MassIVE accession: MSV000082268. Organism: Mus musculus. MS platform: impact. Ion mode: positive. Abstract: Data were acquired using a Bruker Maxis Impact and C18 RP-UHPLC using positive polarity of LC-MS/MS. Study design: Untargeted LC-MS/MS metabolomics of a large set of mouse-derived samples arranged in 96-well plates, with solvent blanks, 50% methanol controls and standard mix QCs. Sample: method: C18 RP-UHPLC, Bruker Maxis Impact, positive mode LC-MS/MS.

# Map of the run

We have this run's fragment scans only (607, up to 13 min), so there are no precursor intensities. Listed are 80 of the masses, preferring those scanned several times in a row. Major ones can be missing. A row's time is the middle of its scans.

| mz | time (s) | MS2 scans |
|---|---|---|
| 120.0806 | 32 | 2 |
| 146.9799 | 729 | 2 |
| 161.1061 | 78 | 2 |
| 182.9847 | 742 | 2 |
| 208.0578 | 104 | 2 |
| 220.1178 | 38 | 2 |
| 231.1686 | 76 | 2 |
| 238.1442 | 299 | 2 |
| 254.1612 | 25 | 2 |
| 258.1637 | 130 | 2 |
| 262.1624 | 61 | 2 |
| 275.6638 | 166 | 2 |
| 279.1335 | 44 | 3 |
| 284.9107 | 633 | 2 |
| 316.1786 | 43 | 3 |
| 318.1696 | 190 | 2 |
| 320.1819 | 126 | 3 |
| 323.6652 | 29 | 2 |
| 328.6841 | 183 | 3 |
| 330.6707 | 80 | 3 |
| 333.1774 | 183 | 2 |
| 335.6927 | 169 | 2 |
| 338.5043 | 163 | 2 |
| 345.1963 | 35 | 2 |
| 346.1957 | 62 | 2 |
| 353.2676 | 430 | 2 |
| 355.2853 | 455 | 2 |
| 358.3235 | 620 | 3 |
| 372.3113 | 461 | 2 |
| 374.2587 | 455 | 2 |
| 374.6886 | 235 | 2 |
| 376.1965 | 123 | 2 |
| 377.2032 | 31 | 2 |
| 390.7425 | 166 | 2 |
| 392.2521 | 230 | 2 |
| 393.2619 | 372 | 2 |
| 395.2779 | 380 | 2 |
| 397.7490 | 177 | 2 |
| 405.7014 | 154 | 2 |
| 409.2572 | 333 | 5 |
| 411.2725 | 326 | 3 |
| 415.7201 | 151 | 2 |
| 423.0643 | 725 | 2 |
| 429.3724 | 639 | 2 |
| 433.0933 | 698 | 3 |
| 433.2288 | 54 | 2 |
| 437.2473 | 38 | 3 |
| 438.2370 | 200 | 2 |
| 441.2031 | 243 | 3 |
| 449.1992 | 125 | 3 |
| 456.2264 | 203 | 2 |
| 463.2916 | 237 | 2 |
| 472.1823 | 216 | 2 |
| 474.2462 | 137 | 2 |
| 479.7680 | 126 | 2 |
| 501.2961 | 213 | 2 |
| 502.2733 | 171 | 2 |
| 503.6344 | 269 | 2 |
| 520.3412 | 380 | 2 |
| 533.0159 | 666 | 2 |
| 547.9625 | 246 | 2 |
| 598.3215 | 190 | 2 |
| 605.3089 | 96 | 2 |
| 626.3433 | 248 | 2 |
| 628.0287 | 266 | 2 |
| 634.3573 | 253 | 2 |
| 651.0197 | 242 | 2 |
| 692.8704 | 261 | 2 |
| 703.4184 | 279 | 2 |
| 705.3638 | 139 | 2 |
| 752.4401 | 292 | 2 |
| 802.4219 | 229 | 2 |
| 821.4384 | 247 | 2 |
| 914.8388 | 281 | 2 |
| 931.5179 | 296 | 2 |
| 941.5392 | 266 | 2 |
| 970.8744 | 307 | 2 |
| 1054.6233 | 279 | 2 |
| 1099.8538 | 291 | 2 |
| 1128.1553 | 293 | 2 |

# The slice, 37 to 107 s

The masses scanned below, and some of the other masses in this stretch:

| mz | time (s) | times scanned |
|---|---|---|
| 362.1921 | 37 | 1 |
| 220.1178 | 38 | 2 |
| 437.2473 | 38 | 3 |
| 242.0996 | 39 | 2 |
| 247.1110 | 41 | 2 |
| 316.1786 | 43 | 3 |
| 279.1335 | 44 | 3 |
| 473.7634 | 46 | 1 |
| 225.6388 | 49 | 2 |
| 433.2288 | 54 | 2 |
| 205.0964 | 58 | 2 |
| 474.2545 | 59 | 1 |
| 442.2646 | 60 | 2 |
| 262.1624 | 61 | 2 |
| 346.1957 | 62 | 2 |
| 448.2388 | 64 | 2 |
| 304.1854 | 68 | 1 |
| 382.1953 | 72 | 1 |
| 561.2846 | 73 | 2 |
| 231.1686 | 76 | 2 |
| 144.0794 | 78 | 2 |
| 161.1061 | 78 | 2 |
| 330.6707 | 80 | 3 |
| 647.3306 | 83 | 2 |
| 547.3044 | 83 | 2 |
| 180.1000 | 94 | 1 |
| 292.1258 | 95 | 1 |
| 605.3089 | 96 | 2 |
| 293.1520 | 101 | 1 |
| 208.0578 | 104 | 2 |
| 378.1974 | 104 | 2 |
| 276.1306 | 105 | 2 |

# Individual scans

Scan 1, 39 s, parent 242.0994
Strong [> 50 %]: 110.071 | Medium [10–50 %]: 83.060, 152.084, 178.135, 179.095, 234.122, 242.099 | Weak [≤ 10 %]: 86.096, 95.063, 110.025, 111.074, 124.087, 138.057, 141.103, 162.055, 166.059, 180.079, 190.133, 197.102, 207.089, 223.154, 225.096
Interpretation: Likely pantothenic acid, CC(C)(CO)C(O)C(=O)NCCC(=O)O (C9H17NO5, [M+Na]+). This ion alone may not settle the call.
Fragment ions: 86.096 C5H12N+; 152.084 C9H12O2+•; 242.099 C9H17NNaO5+ (precursor)

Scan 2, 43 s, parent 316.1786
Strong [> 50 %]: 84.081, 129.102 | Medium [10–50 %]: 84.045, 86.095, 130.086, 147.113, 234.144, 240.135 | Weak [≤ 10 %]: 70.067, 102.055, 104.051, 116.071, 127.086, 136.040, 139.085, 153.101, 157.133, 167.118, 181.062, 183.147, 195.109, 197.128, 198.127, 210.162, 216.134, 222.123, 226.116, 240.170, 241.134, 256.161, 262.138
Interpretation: Fragments with one fitting formula: 116.071 C5H10NO2+, 102.055 C4H8NO2+, 84.081 C5H10N+, 84.045 C4H6NO+. No formula scored well. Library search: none.

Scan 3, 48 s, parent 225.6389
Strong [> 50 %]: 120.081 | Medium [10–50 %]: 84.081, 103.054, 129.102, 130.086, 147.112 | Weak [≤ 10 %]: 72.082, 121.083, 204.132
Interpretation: No formula scored well. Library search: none.

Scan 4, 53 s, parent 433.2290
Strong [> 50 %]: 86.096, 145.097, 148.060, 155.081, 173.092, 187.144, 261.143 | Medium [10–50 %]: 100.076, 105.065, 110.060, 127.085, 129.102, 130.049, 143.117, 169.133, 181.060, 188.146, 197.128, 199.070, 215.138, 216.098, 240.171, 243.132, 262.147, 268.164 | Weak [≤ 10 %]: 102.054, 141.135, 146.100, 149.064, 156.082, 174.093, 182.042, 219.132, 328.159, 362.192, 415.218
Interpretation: Ion C18H33N4O8+, likely [M+H]+ of C18H32N4O8; structure open.
Fragment ions: 86.096 C5H12N+; 100.076 C5H10NO+; 102.054 C4H8NO2+; 105.065 C3H9N2O2+; 110.060 C6H8NO+; 127.085 C6H11N2O+; 130.049 C5H8NO3+; 145.097 C6H13N2O2+; 148.060 C5H10NO4+; 155.081 C7H11N2O2+; 169.133 C9H17N2O+; 173.092 C7H13N2O3+; 181.060 C8H9N2O3+; 187.144 C9H19N2O2+; 197.128 C10H17N2O2+; 199.070 C8H11N2O4+; 215.138 C10H19N2O3+; 216.098 C8H14N3O4+; 240.171 C12H22N3O2+; 243.132 C11H19N2O4+; 261.143 C11H21N2O5+; 268.164 C13H22N3O3+; 362.192 C15H28N3O7+; 415.218 C18H31N4O7+
Candidates for C18H32N4O8 [M+H]+, with the chance of each: CC(C)CC(NC(=O)C(NC(=O)C(C)N)C(C)O)C(=O)NC(CCC(=O)O)C(=O)O (in silico), p=0.14; something else, p=0.86

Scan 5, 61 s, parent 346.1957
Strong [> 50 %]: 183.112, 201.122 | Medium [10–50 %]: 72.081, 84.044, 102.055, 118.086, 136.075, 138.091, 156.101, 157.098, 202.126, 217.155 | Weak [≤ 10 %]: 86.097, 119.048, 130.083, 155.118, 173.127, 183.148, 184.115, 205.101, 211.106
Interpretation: Ion C15H28N3O6+, likely [M+H]+ of C15H27N3O6; structure open.
Fragment ions: 72.081 C4H10N+; 84.044 C4H6NO+; 86.097 C5H12N+; 102.055 C4H8NO2+; 118.086 C5H12NO2+; 119.048 C8H7O+; 136.075 C8H10NO+; 138.091 C8H12NO+; 155.118 C8H15N2O+; 156.101 C8H14NO2+; 157.098 C7H13N2O2+; 183.112 C9H15N2O2+; 183.148 C10H19N2O+; 201.122 C9H17N2O3+; 217.155 C10H21N2O3+
Candidates for C15H27N3O6 [M+H]+, with the chance of each: Glu-Val-Val, CC(C)C(NC(=O)C(NC(=O)C(N)CCC(=O)O)C(C)C)C(=O)O, p=0.47; something else, p=0.53

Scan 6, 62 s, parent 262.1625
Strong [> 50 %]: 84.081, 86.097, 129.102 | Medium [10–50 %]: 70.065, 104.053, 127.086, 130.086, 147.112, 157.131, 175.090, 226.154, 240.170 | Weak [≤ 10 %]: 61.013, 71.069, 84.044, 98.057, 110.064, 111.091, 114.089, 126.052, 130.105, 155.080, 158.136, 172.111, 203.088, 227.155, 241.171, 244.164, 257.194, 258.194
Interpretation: Fragments with one fitting formula: 86.097 C5H12N+, 84.081 C5H10N+, 84.044 C4H6NO+, 70.065 C4H8N+. No formula scored well. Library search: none.

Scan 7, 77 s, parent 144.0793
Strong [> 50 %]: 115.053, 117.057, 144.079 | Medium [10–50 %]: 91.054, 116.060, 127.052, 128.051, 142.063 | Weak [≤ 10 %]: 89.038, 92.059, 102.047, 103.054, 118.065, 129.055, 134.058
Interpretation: Precursor loses NH3 to 127.052. Fragments with one fitting formula: 118.065 C8H8N+, 103.054 C8H7+. No formula scored well. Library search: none.

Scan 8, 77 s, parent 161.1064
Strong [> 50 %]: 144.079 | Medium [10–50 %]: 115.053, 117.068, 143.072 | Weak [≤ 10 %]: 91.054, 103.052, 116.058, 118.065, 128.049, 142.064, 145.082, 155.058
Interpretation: Ion formula probably C10H13N2+. This ion alone may not settle the call.

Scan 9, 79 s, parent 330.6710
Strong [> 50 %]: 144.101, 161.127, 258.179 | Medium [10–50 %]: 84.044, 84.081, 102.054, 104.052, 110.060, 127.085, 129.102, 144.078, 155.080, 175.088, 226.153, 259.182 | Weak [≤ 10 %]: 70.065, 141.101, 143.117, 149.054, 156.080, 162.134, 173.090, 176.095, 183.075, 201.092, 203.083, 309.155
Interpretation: Fragments with one fitting formula: 102.054 C4H8NO2+, 84.081 C5H10N+, 84.044 C4H6NO+, 70.065 C4H8N+. No formula scored well. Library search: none.

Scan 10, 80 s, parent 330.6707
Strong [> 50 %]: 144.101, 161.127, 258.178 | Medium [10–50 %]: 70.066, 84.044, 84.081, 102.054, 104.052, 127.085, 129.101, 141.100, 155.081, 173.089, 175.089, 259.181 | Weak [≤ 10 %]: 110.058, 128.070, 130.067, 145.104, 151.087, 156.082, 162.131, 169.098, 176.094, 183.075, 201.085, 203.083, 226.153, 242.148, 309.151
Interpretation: Fragments with one fitting formula: 102.054 C4H8NO2+, 84.081 C5H10N+, 70.066 C4H8N+. No formula scored well. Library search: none.

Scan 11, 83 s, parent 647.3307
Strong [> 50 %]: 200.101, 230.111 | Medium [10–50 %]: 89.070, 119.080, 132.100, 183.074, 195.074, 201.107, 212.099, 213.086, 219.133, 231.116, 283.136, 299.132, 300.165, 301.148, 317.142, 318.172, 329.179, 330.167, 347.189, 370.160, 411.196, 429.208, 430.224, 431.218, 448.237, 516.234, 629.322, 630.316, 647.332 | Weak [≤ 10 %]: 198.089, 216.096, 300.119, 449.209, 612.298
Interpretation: Precursor loses H2O to 629.322. Fragments with one fitting formula: 89.070 C3H9N2O+. No formula scored well. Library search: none.

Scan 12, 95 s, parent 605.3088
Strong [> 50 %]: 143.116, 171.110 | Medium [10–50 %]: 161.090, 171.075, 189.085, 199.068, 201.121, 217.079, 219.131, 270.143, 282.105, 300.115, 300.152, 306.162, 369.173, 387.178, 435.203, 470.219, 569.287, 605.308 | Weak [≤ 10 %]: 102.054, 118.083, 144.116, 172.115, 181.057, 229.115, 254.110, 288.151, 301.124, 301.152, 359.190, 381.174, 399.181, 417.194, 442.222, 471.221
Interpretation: Ion C25H45N6O11+, likely [M+H]+ of C25H44N6O11; structure open.
Fragment ions: 102.054 C4H8NO2+; 229.115 C5H17N4O6+; 254.110 C6H16N5O6+; 282.105 C7H16N5O7+; 300.115 C7H18N5O8+; 300.152 C8H22N5O7+; 605.308 C25H45N6O11+ (precursor)

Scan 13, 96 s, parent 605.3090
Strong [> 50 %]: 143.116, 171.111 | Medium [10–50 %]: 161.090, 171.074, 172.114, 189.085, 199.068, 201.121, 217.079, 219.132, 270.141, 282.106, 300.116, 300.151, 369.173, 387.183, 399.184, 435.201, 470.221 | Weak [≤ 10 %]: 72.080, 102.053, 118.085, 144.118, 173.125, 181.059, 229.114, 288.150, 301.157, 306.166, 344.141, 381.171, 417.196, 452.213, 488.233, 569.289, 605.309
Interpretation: Ion C25H45N6O11+, likely [M+H]+ of C25H44N6O11; structure open.
Fragment ions: 72.080 C4H10N+; 171.074 C5H9N5O2+•; 229.114 C5H17N4O6+; 270.141 C7H20N5O6+; 306.166 C12H24N3O6+; 344.141 C9H22N5O9+; 452.213 C19H34NO11+; 488.233 C20H34N5O9+; 569.289 C25H41N6O9+; 605.309 C25H45N6O11+ (precursor)

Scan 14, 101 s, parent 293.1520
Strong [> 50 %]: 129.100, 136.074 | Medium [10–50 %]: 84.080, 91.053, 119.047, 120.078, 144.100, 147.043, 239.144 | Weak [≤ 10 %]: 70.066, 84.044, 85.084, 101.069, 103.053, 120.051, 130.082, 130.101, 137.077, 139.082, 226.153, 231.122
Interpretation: Fragments with one fitting formula: 84.080 C5H10N+, 70.066 C4H8N+. No formula scored well. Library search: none.

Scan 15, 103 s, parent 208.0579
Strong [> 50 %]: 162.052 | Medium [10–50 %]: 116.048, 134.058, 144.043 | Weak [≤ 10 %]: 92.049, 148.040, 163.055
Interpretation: Precursor loses CH2O2 to 162.052, CH2O2 + H2O to 144.043, C2H2O3 to 134.058. Candidate ion formulas, none certain: C8H11NNaO4+, score 0.14. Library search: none.

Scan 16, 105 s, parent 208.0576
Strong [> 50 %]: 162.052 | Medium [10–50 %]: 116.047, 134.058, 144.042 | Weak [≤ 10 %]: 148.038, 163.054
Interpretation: Precursor loses CH2O2 to 162.052, CH2O2 + H2O to 144.042, C2H2O3 to 134.058. Candidate ion formulas, none certain: C8H11NNaO4+, score 0.11. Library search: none.

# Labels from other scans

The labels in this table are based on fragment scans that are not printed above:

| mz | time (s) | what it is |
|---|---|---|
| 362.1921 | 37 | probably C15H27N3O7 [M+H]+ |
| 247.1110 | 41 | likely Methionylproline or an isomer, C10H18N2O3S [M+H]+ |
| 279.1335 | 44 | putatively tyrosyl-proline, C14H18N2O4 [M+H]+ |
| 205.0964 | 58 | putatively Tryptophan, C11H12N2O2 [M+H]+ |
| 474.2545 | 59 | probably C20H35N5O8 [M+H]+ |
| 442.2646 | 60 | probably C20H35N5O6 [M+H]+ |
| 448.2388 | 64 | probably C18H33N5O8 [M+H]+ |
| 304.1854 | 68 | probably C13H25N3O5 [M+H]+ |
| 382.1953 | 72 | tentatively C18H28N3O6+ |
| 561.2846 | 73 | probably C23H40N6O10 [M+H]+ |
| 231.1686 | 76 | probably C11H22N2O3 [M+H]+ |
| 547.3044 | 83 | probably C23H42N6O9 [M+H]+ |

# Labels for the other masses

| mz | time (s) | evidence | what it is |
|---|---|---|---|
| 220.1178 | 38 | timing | probably [M+H]+ of the molecule that gives 242.0996 (likely pantothenic acid) |
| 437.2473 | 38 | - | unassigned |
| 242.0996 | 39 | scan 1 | likely pantothenic acid, C9H17NO5 [M+Na]+ |
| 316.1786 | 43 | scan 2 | unassigned |
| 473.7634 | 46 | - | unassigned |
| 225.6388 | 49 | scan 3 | unassigned |
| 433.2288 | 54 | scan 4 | probably C18H32N4O8 [M+H]+ |
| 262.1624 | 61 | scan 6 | unassigned |
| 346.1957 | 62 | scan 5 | probably C15H27N3O6 [M+H]+ |
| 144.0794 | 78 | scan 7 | unassigned |
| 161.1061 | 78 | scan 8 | tentatively C10H13N2+ |
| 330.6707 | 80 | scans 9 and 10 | unassigned |
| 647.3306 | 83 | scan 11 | unassigned |
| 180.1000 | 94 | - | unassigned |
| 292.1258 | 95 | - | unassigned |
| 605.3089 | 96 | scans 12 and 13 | probably C25H44N6O11 [M+H]+ |
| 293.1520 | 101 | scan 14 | unassigned |
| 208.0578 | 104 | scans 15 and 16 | unassigned |
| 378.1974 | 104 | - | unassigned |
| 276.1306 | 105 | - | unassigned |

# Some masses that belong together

- At 39 s, 2 masses probably come from one molecule, likely pantothenic acid (C9H17NO5): 242.0996 [M+Na]+ and 220.1178 [M+H]+.